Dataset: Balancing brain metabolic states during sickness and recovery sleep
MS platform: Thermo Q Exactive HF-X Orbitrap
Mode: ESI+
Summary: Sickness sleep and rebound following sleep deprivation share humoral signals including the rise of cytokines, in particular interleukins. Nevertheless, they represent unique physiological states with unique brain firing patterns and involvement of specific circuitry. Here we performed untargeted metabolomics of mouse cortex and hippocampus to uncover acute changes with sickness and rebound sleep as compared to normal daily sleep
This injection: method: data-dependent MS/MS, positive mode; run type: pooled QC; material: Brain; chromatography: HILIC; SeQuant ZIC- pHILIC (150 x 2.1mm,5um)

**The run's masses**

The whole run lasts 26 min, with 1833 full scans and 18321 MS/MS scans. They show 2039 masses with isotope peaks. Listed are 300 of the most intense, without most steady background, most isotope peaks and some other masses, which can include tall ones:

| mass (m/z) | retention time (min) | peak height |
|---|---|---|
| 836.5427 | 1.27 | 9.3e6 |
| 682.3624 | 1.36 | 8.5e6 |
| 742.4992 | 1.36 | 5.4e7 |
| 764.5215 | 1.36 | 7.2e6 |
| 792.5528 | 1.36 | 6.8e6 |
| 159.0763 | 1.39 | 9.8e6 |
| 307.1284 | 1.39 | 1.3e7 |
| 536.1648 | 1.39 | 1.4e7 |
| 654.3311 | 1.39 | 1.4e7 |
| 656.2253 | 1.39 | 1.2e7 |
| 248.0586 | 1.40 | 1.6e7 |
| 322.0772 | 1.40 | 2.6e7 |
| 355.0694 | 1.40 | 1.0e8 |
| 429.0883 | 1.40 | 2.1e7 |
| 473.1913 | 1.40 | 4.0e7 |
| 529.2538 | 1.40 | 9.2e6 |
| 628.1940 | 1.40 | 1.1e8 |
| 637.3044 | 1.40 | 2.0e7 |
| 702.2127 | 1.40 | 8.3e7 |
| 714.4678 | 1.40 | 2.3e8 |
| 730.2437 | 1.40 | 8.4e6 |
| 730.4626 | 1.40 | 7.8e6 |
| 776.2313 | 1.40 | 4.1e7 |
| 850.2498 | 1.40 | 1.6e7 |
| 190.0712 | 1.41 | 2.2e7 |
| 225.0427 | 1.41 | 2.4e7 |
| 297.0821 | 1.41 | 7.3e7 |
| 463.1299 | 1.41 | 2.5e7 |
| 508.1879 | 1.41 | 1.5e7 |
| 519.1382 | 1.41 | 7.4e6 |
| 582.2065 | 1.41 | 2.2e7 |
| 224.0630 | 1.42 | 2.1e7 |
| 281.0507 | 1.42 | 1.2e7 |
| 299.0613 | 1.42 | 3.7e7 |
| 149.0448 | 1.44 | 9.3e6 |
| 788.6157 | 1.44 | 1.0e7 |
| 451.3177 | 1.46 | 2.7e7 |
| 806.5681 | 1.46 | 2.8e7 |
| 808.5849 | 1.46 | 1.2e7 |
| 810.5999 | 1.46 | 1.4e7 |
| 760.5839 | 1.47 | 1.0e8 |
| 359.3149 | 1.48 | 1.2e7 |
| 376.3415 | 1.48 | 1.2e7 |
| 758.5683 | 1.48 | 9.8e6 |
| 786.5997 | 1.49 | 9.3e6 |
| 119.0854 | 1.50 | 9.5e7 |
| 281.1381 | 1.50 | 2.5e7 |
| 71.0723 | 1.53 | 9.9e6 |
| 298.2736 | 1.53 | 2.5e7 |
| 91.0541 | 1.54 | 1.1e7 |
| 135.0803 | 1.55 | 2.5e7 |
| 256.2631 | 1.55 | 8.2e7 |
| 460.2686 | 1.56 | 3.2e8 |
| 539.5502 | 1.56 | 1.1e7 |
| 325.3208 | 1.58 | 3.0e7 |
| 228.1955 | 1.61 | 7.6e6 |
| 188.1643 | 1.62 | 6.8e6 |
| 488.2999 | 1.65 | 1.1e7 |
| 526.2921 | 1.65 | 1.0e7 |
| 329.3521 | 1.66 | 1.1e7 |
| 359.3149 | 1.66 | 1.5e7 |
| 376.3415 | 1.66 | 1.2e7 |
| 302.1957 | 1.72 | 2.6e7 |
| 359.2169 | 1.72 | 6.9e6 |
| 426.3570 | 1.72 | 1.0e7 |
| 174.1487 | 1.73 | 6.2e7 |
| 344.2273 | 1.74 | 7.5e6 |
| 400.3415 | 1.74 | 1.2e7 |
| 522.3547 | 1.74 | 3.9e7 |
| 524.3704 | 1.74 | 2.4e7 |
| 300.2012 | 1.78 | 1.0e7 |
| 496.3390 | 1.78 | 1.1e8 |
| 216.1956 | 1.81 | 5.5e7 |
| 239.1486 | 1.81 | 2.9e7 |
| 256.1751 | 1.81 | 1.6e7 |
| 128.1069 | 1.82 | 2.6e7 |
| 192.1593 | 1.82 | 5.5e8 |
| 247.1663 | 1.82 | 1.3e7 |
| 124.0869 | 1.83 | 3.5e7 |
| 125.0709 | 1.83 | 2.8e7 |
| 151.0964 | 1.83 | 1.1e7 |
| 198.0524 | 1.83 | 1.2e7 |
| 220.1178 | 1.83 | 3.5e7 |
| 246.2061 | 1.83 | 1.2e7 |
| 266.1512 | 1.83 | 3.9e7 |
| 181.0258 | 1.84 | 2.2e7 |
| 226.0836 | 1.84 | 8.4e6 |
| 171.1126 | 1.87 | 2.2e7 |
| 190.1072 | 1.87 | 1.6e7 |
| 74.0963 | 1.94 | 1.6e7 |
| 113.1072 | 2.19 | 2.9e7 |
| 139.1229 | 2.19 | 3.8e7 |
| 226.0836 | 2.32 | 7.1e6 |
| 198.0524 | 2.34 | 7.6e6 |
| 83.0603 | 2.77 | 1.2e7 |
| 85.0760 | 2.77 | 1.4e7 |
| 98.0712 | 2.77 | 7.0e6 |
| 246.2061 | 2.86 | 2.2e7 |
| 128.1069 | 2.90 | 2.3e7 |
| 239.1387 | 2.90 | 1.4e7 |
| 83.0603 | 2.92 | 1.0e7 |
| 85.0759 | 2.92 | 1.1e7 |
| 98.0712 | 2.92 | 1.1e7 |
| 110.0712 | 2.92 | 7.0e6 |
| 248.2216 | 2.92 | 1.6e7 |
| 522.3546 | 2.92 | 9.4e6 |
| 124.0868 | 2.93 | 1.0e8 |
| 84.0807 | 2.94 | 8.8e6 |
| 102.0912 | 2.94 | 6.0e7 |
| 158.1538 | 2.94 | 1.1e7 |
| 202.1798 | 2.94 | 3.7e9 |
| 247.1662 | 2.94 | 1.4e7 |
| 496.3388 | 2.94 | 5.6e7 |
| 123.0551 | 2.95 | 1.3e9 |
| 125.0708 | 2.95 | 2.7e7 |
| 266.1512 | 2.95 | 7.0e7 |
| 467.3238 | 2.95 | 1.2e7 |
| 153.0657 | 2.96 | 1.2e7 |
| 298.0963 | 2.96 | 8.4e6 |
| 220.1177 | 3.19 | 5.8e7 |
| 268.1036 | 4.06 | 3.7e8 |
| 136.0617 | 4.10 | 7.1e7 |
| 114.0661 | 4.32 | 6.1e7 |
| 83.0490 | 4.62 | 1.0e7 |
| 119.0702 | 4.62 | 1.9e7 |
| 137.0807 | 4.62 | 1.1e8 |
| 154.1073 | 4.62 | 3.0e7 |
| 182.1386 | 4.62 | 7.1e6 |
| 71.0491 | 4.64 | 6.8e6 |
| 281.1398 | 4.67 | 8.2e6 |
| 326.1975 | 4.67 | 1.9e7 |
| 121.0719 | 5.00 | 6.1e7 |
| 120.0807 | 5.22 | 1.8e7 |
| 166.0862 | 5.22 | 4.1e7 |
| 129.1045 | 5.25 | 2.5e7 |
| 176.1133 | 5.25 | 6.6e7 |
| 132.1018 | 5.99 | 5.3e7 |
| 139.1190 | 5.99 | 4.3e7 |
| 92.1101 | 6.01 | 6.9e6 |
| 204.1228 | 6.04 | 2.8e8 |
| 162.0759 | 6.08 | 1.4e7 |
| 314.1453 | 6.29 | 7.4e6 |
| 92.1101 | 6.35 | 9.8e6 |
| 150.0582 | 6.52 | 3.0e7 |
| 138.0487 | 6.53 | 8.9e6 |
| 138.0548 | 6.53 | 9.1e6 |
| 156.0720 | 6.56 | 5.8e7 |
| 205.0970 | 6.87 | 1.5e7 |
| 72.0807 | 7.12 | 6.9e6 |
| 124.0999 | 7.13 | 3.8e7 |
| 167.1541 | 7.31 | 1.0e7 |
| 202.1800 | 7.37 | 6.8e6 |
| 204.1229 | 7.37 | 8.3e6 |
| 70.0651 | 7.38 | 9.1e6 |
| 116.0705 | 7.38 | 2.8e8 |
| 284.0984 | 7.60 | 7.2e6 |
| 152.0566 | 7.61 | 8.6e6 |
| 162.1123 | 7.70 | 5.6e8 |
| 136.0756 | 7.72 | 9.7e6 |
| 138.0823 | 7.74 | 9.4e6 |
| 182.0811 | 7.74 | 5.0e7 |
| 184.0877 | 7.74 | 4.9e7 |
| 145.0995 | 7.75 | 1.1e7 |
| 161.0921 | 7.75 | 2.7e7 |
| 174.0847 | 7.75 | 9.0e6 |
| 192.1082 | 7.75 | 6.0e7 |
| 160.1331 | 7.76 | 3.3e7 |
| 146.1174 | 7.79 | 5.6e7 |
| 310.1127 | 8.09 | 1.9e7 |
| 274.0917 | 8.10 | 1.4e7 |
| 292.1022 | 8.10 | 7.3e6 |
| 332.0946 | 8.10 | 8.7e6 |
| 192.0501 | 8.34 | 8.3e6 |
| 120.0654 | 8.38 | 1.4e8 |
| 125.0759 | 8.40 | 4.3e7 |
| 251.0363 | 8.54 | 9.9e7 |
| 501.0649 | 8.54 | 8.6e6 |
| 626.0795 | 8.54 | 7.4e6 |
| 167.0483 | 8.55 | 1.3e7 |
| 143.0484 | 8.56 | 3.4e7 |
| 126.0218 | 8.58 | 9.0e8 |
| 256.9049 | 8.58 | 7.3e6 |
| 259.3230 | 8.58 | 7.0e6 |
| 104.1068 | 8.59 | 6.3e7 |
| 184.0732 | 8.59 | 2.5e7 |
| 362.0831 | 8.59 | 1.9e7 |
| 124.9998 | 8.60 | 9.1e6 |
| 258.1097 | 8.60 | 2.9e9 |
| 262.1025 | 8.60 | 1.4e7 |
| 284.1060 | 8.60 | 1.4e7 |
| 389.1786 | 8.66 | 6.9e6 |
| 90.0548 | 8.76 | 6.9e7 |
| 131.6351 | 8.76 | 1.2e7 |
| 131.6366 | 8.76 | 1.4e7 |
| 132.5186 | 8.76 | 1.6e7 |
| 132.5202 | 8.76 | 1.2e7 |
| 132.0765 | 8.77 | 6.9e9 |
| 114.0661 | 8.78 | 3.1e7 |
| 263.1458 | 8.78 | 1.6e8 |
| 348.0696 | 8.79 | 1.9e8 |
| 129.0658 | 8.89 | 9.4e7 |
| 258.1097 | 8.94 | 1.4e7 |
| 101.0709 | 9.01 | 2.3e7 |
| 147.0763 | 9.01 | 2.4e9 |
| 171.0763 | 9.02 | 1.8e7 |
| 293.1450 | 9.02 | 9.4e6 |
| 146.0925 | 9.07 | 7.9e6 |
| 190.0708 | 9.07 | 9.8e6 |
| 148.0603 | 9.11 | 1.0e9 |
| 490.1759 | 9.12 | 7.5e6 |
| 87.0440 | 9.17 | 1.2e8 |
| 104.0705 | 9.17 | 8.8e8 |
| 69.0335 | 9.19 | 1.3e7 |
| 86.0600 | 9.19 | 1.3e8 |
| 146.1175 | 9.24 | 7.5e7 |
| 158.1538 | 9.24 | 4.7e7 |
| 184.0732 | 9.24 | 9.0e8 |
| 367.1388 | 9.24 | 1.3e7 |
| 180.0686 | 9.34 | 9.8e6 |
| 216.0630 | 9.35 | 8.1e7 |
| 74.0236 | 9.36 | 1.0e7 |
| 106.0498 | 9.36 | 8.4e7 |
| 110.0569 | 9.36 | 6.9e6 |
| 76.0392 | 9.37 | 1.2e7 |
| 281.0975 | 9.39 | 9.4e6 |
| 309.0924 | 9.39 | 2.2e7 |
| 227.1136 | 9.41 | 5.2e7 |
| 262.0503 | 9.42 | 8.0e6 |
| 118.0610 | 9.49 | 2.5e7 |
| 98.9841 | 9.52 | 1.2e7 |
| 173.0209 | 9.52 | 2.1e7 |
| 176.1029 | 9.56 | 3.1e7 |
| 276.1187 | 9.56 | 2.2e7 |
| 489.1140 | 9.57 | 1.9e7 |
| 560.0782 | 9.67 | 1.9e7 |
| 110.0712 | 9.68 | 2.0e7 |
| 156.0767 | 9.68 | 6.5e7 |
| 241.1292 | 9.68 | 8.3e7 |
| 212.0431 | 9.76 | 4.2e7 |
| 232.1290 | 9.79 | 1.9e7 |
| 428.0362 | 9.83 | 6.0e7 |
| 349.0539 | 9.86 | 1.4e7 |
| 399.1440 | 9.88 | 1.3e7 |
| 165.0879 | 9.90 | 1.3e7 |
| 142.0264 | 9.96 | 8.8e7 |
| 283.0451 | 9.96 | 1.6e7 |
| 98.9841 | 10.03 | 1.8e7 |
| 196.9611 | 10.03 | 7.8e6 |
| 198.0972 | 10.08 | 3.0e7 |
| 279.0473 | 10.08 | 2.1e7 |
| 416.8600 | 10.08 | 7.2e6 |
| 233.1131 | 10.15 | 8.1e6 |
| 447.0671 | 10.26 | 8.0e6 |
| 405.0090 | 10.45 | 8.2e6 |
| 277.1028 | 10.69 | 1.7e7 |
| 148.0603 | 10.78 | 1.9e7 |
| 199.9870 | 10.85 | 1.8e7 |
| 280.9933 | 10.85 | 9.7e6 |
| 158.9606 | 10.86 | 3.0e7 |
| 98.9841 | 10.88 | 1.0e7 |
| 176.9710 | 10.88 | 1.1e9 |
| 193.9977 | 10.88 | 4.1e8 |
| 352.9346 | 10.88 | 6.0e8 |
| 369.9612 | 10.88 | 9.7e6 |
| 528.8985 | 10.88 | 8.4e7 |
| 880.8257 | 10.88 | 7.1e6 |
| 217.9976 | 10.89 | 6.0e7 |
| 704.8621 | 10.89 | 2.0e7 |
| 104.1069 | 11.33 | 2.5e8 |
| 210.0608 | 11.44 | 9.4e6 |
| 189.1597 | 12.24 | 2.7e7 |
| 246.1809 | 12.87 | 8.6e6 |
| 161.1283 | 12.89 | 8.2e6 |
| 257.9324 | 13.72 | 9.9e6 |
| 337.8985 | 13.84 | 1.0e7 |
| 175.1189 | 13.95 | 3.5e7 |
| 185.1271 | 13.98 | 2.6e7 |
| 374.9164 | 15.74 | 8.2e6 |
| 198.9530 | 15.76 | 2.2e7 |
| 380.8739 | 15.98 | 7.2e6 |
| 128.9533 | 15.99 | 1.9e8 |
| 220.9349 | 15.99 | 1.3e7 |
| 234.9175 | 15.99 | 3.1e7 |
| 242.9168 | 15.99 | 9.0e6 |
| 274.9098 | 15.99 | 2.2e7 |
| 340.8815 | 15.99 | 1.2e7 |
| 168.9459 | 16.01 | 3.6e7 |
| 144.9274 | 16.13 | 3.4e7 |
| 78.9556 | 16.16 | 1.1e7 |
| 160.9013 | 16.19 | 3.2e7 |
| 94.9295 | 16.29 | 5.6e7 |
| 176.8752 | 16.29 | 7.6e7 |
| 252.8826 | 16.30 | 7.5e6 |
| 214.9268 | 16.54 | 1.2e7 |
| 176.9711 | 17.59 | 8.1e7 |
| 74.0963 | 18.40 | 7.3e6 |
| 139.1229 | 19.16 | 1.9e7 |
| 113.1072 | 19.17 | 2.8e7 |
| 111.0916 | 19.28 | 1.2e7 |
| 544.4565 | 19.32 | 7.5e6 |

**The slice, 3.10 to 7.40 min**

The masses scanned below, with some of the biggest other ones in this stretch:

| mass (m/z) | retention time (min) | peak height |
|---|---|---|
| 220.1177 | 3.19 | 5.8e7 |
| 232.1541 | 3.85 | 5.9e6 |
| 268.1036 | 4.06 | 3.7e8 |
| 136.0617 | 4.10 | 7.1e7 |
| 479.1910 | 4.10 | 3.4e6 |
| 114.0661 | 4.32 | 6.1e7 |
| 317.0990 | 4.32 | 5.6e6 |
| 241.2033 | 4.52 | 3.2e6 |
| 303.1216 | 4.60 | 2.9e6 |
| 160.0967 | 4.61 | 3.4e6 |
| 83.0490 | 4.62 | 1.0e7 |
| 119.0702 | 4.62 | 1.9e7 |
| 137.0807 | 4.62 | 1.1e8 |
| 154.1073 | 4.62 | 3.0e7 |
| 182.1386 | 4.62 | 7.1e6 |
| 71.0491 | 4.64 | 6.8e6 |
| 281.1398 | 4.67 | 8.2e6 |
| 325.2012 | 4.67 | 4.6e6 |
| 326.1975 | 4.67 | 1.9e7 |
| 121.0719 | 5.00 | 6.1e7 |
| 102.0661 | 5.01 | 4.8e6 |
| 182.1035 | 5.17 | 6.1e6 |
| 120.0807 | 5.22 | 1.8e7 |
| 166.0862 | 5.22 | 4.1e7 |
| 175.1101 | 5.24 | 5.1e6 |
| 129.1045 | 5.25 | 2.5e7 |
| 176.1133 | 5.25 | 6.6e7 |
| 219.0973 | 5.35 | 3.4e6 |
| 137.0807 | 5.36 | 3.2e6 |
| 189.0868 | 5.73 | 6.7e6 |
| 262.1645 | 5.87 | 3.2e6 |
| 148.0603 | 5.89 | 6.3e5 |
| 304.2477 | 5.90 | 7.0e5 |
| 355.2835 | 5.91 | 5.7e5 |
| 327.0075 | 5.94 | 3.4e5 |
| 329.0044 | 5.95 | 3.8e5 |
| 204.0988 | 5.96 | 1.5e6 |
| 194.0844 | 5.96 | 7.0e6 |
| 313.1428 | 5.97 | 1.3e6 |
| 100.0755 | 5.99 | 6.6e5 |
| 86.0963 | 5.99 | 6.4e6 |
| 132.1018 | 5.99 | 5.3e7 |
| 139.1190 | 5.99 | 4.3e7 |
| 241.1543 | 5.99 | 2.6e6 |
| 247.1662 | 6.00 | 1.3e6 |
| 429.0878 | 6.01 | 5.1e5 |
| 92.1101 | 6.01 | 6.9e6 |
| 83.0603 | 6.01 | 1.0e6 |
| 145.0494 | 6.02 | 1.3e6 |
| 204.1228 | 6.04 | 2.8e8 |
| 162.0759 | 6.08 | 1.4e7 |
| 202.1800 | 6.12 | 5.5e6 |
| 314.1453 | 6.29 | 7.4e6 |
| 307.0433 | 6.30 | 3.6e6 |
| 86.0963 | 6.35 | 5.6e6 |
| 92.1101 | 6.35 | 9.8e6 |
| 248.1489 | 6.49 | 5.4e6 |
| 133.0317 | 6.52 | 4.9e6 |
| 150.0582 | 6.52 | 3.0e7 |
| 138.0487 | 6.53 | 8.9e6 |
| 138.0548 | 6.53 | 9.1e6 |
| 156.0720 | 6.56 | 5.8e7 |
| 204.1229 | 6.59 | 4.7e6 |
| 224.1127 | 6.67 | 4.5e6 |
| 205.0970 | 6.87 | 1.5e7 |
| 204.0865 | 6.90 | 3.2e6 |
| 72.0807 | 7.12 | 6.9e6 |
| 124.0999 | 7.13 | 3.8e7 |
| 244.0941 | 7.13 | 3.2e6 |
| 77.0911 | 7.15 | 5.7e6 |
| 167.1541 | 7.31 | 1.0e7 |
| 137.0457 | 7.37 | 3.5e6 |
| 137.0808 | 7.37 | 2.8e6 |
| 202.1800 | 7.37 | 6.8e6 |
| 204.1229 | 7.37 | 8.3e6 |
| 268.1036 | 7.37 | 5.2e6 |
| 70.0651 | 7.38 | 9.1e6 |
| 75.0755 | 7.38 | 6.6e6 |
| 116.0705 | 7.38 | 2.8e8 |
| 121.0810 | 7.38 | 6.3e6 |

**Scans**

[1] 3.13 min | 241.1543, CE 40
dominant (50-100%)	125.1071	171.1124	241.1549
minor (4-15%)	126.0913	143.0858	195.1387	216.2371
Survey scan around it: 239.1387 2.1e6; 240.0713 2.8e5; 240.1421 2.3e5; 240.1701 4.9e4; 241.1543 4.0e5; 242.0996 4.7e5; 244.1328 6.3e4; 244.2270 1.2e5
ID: The ion is C12H21N2O3+. Confidence 0.91. Likely class: Carboxylic acids and derivatives.
Peak formulas, by exact mass:
  125.1071 C7H13N2+
  126.0913 C7H12NO+
  143.0858 C11H11+
  171.1124 C8H15N2O2+ loss of C4H6O
  241.1549 precursor

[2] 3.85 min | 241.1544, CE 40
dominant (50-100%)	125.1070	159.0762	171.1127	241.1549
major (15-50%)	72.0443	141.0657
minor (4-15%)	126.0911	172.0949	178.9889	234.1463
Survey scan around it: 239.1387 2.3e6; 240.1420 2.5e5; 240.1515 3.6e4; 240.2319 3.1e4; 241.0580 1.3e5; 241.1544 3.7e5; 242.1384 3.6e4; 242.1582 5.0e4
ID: Tentative composition C12H21N2O3+. Confidence 0.89. Likely class: Carboxylic acids and derivatives. A better scan would help confirm this.
Peak formulas, by exact mass:
  72.0443 C3H6NO+
  125.1070 C7H13N2+
  126.0911 C7H12NO+
  141.0657 C6H9N2O2+
  159.0762 C6H11N2O3+ loss of C6H10
  171.1127 C8H15N2O2+ loss of C4H6O
  241.1549 precursor

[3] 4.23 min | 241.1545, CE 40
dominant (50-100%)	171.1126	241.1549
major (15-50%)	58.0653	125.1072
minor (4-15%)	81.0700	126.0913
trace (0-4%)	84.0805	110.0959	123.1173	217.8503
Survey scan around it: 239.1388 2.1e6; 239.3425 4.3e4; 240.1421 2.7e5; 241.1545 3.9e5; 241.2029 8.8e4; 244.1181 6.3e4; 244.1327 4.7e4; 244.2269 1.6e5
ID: Tentative composition C12H21N2O3+. Confidence 0.78.
Peak formulas, by exact mass:
  58.0653 C3H8N+
  81.0700 C6H9+
  84.0805 C5H10N+
  110.0959 C7H12N+
  123.1173 C9H15+
  125.1072 C7H13N2+
  126.0913 C7H12NO+
  171.1126 C8H15N2O2+ loss of C4H6O
  241.1549 precursor

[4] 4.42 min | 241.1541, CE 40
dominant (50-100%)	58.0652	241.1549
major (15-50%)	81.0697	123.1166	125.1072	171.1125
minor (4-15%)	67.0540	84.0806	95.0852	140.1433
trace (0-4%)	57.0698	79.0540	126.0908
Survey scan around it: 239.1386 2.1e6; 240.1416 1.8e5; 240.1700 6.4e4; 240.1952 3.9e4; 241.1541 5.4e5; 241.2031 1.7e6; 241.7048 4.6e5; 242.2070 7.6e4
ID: Tentative composition C12H21N2O3+. Confidence 0.83. The spectrum may be mixed.
Peak formulas, by exact mass:
  58.0652 C3H8N+
  67.0540 C5H7+
  81.0697 C6H9+
  84.0806 C5H10N+
  95.0852 C7H11+
  123.1166 C9H15+
  125.1072 C7H13N2+
  140.1433 C9H18N+
  171.1125 C8H15N2O2+ loss of C4H6O
  241.1549 precursor

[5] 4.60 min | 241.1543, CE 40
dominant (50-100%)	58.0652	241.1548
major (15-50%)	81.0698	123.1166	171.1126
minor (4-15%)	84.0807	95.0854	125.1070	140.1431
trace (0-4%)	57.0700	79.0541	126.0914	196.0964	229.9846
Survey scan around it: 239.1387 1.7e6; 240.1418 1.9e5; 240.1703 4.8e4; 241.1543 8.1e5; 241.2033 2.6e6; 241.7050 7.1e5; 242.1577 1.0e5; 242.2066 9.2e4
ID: Likely formula C12H20N2O3 ([M+H]+, ion C12H21N2O3+). Confidence 0.70. The spectrum may be mixed.
Chance of each structure for C12H20N2O3 [M+H]+:
  0.12 CC1(C)CC(OC(=O)CN=C=O)CC(C)(C)N1 (in silico)
  0.88 something else
Peak formulas, by exact mass:
  58.0652 C3H8N+
  81.0698 C6H9+
  84.0807 C5H10N+
  95.0854 C7H11+
  123.1166 C9H15+
  125.1070 C7H13N2+
  140.1431 C9H18N+
  171.1126 C8H15N2O2+ loss of C4H6O
  241.1548 precursor

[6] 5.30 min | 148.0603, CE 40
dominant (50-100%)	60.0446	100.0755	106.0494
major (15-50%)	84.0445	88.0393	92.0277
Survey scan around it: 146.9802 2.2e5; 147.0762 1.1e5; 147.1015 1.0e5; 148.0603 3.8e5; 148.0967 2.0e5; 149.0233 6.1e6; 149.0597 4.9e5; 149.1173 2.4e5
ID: The ion is C5H10NO4+. Confidence 1.00.
Peak formulas, by exact mass:
  60.0446 C2H6NO+ loss of C3H4O3
  84.0445 C4H6NO+ loss of CH2O2 + H2O
  88.0393 C3H6NO2+ loss of C2H4O2
  106.0494 C3H8NO3+ loss of C2H2O

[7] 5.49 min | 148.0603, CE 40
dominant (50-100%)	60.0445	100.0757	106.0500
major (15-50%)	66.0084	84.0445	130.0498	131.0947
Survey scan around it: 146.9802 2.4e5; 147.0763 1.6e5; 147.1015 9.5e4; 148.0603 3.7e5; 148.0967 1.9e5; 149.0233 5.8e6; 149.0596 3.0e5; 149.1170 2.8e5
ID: Likely formula C5H9NO4 ([M+H]+, ion C5H10NO4+). Confidence 0.96.
Chance of each structure for C5H9NO4 [M+H]+:
  0.33 N-acetylserine, CC(=O)NC(CO)C(=O)O
  0.08 glutamic acid, NC(CCC(=O)O)C(=O)O
  0.59 something else
Peak formulas, by exact mass:
  60.0445 C2H6NO+ loss of C3H4O3
  84.0445 C4H6NO+ loss of CH2O2 + H2O
  106.0500 C3H8NO3+ loss of C2H2O
  130.0498 C5H8NO3+ loss of H2O

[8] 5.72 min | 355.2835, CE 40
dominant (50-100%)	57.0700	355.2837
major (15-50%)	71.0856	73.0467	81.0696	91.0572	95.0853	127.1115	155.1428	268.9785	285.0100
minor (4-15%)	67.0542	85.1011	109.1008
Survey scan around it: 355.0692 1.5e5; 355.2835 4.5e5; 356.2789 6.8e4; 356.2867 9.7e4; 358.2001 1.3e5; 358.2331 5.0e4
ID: The ion is C21H39O4+. Confidence 0.98.
Peak formulas, by exact mass:
  57.0700 C4H9+
  67.0542 C5H7+
  71.0856 C5H11+
  81.0696 C6H9+
  85.1011 C6H13+
  95.0853 C7H11+
  109.1008 C8H13+
  127.1115 C8H15O+
  155.1428 C10H19O+
  355.2837 precursor

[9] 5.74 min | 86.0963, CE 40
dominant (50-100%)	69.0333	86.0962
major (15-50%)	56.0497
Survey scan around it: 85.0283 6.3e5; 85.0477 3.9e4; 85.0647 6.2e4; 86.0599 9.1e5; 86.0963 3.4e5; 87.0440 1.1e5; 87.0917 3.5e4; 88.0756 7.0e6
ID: The ion is C5H12N+. A better scan would help confirm this. The spectrum may be mixed.

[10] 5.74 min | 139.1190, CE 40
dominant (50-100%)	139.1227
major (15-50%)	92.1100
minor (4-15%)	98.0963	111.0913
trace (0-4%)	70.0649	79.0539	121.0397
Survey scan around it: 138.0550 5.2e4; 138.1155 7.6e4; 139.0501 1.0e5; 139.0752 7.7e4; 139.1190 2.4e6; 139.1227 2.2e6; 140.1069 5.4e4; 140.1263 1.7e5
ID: Formula: undetermined. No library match. The spectrum may be mixed.

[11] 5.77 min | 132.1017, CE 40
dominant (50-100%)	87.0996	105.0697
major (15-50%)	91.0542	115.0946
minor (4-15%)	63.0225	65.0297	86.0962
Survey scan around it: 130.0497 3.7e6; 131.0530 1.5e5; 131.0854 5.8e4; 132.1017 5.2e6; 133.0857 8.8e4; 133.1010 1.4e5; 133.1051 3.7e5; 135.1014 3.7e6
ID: Likely formula C6H13NO2 ([M+H]+, ion C6H14NO2+). Much of the strong signal is not assigned to this ion.

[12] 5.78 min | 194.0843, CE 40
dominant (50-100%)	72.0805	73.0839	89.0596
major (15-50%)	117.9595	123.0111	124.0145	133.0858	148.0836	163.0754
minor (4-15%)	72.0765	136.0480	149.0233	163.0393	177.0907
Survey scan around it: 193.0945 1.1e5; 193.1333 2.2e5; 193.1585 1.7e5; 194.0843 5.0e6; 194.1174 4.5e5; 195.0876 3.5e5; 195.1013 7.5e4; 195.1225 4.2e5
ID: Tentative composition C7H16NO3S+. Confidence 0.73.
Peak formulas, by exact mass:
  72.0805 C4H10N+
  89.0596 C4H9O2+
  123.0111 C3H7O3S+ loss of C4H9N
  133.0858 C6H13O3+ loss of CH3NS

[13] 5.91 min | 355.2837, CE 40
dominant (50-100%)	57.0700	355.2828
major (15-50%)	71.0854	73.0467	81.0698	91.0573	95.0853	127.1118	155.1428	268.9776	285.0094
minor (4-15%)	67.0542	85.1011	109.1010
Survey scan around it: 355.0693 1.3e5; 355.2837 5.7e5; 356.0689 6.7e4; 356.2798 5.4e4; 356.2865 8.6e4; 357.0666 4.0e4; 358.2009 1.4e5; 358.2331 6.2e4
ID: Tentative composition C21H39O4+. Confidence 0.70.
Peak formulas, by exact mass:
  57.0700 C4H9+
  67.0542 C5H7+
  71.0854 C5H11+
  81.0698 C6H9+
  85.1011 C6H13+
  95.0853 C7H11+
  109.1010 C8H13+
  127.1118 C8H15O+
  155.1428 C10H19O+
  355.2828 precursor

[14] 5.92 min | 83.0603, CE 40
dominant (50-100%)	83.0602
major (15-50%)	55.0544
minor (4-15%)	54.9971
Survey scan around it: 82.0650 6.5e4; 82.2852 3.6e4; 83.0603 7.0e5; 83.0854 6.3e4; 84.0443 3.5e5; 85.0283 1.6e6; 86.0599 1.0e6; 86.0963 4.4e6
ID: The ion is C4H7N2+. A better scan would help confirm this.

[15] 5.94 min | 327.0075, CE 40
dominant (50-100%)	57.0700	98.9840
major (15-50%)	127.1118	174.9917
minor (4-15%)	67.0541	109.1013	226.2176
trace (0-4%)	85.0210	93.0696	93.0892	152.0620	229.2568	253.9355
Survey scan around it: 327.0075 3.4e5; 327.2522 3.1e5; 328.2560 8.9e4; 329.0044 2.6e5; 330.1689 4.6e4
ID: Tentative composition C9H19Cl3O4P+. Confidence 0.62.
Peak formulas, by exact mass:
  57.0700 C4H9+
  67.0541 C5H7+
  109.1013 C8H13+
  127.1118 C8H15O+

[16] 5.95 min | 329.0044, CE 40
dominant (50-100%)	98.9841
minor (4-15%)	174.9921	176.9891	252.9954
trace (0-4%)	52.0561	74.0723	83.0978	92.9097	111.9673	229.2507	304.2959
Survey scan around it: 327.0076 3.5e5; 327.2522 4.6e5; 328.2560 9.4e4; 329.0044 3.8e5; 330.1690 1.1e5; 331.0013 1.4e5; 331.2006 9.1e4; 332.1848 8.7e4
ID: Tentative composition C9H19Cl3O4P+. The selected precursor is its M+2 isotope peak. Confidence 0.55.

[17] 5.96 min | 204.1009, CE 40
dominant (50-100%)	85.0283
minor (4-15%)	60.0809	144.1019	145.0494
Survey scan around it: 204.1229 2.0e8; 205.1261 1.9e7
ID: Tentative composition C12H14NO2+. Confidence 0.77. The spectrum may be mixed.
Peak formulas, by exact mass:
  85.0283 C4H5O2+

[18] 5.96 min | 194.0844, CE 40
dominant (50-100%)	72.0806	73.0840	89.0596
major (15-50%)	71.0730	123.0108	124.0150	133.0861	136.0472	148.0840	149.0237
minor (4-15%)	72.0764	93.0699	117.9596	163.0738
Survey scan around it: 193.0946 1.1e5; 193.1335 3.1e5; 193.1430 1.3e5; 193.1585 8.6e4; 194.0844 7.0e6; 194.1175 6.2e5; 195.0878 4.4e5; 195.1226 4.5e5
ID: Tentative composition C7H16NO3S+. Confidence 0.73.
Peak formulas, by exact mass:
  72.0806 C4H10N+
  89.0596 C4H9O2+
  93.0699 C7H9+
  123.0108 C3H7O3S+ loss of C4H9N
  133.0861 C6H13O3+ loss of CH3NS

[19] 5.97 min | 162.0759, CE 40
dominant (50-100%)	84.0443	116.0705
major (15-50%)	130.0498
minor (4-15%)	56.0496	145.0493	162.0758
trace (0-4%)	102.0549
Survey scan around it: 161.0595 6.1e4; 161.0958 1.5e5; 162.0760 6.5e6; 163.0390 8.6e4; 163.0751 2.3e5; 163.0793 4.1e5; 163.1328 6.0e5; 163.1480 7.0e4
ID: Neutral formula C6H11NO4 ([M+H]+); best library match Glutamic acid gamma methyl ester, SMILES COC(=O)CCC(N)C(=O)O. Stereochemistry is not determined.
Peak formulas, by exact mass:
  56.0496 C3H6N+
  84.0443 C4H6NO+ loss of C2H6O3
  102.0549 C4H8NO2+ loss of C2H4O2
  116.0705 C5H10NO2+ loss of CH2O2
  130.0498 C5H8NO3+ loss of CH4O
  145.0493 C6H9O4+ loss of NH3
  162.0758 precursor

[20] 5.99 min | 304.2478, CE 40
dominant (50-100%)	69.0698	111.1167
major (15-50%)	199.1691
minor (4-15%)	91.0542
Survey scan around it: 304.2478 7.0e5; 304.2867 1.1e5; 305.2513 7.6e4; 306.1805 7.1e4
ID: Likely 2,2,4-Trimethyl-1,3-pentadienol diisobutyrate, CC(C)C(=O)OCC(C)(C)C(OC(=O)C(C)C)C(C)C or a close isomer (C16H30O4, [M+NH4]+). Confidence 0.82. Likely class: Carboxylic acids and derivatives.
Chance of each structure for C16H30O4 [M+NH4]+:
  0.45 2,2,4-Trimethyl-1,3-pentadienol diisobutyrate, CC(C)C(=O)OCC(C)(C)C(OC(=O)C(C)C)C(C)C
  0.55 something else
Peak formulas, by exact mass:
  69.0698 C5H9+
  91.0542 C7H7+
  111.1167 C8H15+
  199.1691 C12H23O2+

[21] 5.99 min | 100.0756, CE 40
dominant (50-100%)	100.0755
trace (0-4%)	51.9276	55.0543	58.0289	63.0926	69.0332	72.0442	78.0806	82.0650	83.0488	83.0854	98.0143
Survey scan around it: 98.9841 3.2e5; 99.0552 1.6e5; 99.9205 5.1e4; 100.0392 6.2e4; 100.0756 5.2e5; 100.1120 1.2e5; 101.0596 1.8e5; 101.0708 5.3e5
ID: Likely formula C5H9NO ([M+H]+, ion C5H10NO+). Confidence 0.84.
Peak formulas, by exact mass:
  55.0543 C4H7+ loss of CH3NO
  58.0289 C2H4NO+ loss of C3H6
  69.0332 C4H5O+ loss of CH5N
  72.0442 C3H6NO+ loss of C2H4
  82.0650 C5H8N+ loss of H2O
  83.0488 C5H7O+ loss of NH3
  100.0755 precursor

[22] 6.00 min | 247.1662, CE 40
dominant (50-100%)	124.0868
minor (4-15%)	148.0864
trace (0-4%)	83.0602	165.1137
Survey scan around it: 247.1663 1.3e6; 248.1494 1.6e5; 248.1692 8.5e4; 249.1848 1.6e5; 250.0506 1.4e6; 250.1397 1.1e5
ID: Tentative composition C12H19N6+. Confidence 0.74.
Peak formulas, by exact mass:
  124.0868 C6H10N3+
  148.0864 C8H10N3+ loss of C4H9N3

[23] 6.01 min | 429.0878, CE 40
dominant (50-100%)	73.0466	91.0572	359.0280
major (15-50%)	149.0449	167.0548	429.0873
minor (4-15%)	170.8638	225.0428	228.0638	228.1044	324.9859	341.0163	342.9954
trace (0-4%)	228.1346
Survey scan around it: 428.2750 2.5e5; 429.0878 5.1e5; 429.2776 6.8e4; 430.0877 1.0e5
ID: Likely siloxane background ion. Confidence 0.95.

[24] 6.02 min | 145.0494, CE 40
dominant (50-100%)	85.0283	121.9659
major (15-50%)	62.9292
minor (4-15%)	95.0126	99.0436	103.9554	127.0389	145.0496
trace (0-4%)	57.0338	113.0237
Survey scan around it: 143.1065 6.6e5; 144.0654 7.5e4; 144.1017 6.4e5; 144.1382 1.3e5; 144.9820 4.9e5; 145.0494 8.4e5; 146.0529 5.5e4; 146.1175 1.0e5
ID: Elutes with scan 19, and the two masses fit one molecule, C6H11NO4, as [M+H]+ there and [M+H-NH3]+ here. That would make the ion C6H9O4+.

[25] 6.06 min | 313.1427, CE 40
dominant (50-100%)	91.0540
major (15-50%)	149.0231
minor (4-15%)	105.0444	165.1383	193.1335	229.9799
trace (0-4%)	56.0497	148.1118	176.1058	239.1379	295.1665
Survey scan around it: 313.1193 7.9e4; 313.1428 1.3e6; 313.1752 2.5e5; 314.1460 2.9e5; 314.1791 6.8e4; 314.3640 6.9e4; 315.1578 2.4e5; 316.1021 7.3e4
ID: Low-mass fragments fit 105.0444 C6H5N2+, 91.0540 C7H7+. Commonly read as 91.0540 (benzyl or tropylium), though other structures fit. Formula: undetermined. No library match.

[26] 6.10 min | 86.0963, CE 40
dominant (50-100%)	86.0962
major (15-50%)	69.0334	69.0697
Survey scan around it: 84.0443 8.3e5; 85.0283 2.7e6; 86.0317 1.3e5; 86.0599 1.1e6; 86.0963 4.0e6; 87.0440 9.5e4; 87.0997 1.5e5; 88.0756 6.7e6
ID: This mass peaks at the same time as that of scan 11, whose fragments include this mass, so it may be a piece broken off in the ion source. Going by this scan only: The ion is C5H12N+. Confidence 0.97.
Peak formulas, by exact mass:
  69.0697 C5H9+ loss of NH3
  86.0962 precursor

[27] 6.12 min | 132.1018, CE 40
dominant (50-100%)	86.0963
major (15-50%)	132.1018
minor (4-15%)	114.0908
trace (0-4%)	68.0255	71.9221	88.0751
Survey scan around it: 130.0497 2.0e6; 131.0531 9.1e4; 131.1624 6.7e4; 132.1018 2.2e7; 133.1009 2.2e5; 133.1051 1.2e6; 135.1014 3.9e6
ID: Likely formula C6H13NO2 ([M+H]+, ion C6H14NO2+). Confidence 0.78. Likely class: Carboxylic acids and derivatives.
Chance of each structure for C6H13NO2 [M+H]+:
  0.30 Isoleucine, CCC(C)C(N)C(=O)O
  0.70 something else
Peak formulas, by exact mass:
  86.0963 C5H12N+ loss of CH2O2
  114.0908 C6H12NO+ loss of H2O
  132.1018 precursor

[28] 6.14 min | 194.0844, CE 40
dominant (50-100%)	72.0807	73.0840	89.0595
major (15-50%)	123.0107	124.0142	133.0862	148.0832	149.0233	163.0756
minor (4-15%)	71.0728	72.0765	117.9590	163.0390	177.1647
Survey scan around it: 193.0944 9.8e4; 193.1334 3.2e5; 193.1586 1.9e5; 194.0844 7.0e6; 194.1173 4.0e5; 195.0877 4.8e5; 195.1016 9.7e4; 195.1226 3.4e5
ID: Tentative composition C7H16NO3S+. Confidence 0.73.
Peak formulas, by exact mass:
  72.0807 C4H10N+
  89.0595 C4H9O2+
  123.0107 C3H7O3S+ loss of C4H9N
  133.0862 C6H13O3+ loss of CH3NS

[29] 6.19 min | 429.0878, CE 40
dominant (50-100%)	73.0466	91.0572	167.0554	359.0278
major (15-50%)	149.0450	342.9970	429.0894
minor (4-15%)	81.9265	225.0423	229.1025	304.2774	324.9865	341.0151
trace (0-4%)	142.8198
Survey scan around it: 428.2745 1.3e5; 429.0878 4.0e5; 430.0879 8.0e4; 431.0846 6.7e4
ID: Likely siloxane background ion. Confidence 0.95.

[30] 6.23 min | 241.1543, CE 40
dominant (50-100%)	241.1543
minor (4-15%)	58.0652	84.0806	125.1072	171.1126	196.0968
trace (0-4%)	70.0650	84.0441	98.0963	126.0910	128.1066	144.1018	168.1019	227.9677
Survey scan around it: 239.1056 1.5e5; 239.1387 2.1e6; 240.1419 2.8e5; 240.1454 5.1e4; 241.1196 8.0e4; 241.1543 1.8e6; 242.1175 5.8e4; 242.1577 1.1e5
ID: Tentative composition C12H21N2O3+. Confidence 0.78.
Peak formulas, by exact mass:
  58.0652 C3H8N+
  70.0650 C4H8N+
  84.0441 C4H6NO+
  84.0806 C5H10N+
  98.0963 C6H12N+
  125.1072 C7H13N2+
  126.0910 C7H12NO+
  128.1066 C7H14NO+
  144.1018 C7H14NO2+ loss of C5H7NO
  168.1019 C9H14NO2+ loss of C3H7NO
  171.1126 C8H15N2O2+ loss of C4H6O
  196.0968 C10H14NO3+ loss of C2H7N
  241.1543 precursor

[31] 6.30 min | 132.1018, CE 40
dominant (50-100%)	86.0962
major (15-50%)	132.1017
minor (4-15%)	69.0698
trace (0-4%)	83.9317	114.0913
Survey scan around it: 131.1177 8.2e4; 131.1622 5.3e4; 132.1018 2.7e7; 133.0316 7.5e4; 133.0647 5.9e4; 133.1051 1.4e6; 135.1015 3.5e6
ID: Tentatively Isoleucine, CCC(C)C(N)C(=O)O or a related isomer (C6H13NO2, [M+H]+). Confidence 0.53. Likely class: Carboxylic acids and derivatives.
Peak formulas, by exact mass:
  69.0698 C5H9+ loss of CH5NO2
  86.0962 C5H12N+ loss of CH2O2
  132.1017 precursor

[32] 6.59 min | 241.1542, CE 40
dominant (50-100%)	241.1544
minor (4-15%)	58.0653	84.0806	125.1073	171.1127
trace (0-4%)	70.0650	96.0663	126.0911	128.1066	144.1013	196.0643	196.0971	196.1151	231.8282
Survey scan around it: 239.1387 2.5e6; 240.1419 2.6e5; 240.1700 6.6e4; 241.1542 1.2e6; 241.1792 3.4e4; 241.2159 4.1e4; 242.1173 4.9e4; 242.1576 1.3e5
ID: Tentative composition C12H21N2O3+. Confidence 0.78.
Peak formulas, by exact mass:
  58.0653 C3H8N+
  70.0650 C4H8N+
  84.0806 C5H10N+
  125.1073 C7H13N2+
  126.0911 C7H12NO+
  128.1066 C7H14NO+
  144.1013 C7H14NO2+ loss of C5H7NO
  171.1127 C8H15N2O2+ loss of C4H6O
  196.0971 C10H14NO3+ loss of C2H7N
  241.1544 precursor

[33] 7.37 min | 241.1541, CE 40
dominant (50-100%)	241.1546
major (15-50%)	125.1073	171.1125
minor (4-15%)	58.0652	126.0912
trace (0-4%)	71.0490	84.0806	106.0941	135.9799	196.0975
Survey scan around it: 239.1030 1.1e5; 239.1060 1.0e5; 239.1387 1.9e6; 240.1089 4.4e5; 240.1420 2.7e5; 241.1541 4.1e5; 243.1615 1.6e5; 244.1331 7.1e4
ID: Tentative composition C12H21N2O3+. Confidence 0.78.
Peak formulas, by exact mass:
  58.0652 C3H8N+
  71.0490 C4H7O+
  84.0806 C5H10N+
  125.1073 C7H13N2+
  126.0912 C7H12NO+
  171.1125 C8H15N2O2+ loss of C4H6O
  196.0975 C10H14NO3+ loss of C2H7N
  241.1546 precursor

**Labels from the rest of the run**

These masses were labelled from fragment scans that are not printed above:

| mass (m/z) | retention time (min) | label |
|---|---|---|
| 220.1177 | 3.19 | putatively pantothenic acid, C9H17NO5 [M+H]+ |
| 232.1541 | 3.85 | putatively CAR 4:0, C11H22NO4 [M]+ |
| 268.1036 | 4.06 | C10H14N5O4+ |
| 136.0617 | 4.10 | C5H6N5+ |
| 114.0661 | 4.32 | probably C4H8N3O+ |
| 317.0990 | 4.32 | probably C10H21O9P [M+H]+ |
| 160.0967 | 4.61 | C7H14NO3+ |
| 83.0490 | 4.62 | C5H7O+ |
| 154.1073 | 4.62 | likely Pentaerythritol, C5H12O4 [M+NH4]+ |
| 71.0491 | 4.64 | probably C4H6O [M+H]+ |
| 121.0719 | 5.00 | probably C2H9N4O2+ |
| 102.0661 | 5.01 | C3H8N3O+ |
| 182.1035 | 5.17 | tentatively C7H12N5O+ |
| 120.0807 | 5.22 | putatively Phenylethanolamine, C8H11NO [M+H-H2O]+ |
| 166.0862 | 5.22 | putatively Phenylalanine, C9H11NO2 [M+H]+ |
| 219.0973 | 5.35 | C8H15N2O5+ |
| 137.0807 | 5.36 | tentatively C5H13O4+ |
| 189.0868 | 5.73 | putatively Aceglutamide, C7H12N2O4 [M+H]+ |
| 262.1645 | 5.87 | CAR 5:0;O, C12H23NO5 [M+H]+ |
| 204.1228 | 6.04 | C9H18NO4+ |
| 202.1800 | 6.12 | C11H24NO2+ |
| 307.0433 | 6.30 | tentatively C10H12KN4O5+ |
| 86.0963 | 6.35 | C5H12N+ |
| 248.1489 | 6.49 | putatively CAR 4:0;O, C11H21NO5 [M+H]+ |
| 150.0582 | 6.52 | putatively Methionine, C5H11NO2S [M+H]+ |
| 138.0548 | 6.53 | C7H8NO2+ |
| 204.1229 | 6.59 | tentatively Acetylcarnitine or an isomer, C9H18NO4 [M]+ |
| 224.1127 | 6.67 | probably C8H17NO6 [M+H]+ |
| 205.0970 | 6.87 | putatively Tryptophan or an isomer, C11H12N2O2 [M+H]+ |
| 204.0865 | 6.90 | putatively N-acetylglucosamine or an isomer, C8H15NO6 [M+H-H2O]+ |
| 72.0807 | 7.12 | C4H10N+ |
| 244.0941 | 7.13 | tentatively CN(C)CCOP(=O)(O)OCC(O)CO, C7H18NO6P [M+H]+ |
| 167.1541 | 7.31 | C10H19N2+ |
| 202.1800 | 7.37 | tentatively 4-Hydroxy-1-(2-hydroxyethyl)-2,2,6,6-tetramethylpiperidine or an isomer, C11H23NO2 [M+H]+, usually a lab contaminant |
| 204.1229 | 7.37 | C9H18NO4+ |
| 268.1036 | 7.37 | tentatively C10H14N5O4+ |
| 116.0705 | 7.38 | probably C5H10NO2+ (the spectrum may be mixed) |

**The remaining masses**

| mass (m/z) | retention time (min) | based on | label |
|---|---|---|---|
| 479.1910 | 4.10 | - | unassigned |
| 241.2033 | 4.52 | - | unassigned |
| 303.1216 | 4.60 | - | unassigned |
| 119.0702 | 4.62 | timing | probably [M+H-H2O]+ of the molecule that gives 154.1073 (likely Pentaerythritol) |
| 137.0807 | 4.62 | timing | probably [M+H]+ of the molecule that gives 154.1073 (likely Pentaerythritol) |
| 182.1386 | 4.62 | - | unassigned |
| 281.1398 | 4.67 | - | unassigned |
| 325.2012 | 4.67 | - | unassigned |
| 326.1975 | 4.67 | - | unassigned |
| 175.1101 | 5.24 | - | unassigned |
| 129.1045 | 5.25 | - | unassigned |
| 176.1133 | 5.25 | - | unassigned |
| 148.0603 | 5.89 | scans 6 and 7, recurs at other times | probably C5H9NO4 [M+H]+ (perhaps background, or a peak's tail) |
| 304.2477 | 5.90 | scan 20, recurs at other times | likely 2,2,4-Trimethyl-1,3-pentadienol diisobutyrate or an isomer, C16H30O4 [M+NH4]+, usually a lab contaminant (perhaps background, or a peak's tail) |
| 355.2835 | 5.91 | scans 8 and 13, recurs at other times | C21H39O4+ (perhaps background, or a peak's tail) |
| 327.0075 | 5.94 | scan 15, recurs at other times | tentatively C9H19Cl3O4P+ (perhaps background, or a peak's tail) |
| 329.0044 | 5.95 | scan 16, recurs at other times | perhaps an isotope peak of C9H19Cl3O4P+ (perhaps background, or a peak's tail) |
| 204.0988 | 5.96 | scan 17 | tentatively C12H14NO2+ (the spectrum may be mixed) |
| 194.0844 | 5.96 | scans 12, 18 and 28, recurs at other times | tentatively C7H16NO3S+ (perhaps background, or a peak's tail) |
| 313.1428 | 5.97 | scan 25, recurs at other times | unassigned (perhaps background, or a peak's tail) |
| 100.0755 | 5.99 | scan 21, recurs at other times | probably C5H9NO [M+H]+ (perhaps background, or a peak's tail) |
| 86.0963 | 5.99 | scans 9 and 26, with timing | C5H12N+, probably an in-source fragment of the molecule that gives 132.1018 (tentatively Isoleucine or an isomer) |
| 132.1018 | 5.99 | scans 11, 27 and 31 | tentatively Isoleucine or an isomer, C6H13NO2 [M+H]+ |
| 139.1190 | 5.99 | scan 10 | unassigned |
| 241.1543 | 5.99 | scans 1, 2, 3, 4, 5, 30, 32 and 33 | probably C12H20N2O3 [M+H]+ (the spectrum may be mixed) |
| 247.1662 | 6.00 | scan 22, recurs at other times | tentatively C12H19N6+ (perhaps background, or a peak's tail) |
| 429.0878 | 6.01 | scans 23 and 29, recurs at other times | probably a siloxane background ion (perhaps background, or a peak's tail) |
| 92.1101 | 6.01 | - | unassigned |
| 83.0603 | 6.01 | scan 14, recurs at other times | probably C4H7N2+ (perhaps background, or a peak's tail) |
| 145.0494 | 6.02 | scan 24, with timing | probably [M+H-NH3]+ of the molecule that gives 162.0759 (putatively Glutamic acid gamma methyl ester) |
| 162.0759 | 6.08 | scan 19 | putatively Glutamic acid gamma methyl ester, C6H11NO4 [M+H]+ |
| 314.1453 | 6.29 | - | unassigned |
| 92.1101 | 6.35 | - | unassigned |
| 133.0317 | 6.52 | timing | probably [M+H-NH3]+ of the molecule that gives 150.0582 (putatively Methionine) |
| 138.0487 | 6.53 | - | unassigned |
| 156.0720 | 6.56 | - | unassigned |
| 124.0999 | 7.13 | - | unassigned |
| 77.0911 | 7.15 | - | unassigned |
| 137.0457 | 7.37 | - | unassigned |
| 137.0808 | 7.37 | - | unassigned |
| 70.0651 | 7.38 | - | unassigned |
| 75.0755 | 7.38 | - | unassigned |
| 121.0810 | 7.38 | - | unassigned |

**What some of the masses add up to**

- At 4.62 min, 3 masses probably come from one molecule, likely Pentaerythritol (C5H12O4): 154.1073 [M+NH4]+, 137.0807 [M+H]+ and 119.0702 [M+H-H2O]+.
- At 5.99 min, 2 masses probably come from one molecule, tentatively Isoleucine or an isomer (C6H13NO2): 132.1018 [M+H]+ and 86.0963 fragment.
- At 6.08 min, 2 masses probably come from one molecule, putatively Glutamic acid gamma methyl ester (C6H11NO4): 162.0759 [M+H]+ and 145.0494 [M+H-NH3]+.
- At 6.52 min, 2 masses probably come from one molecule, putatively Methionine (C5H11NO2S): 150.0582 [M+H]+ and 133.0317 [M+H-NH3]+.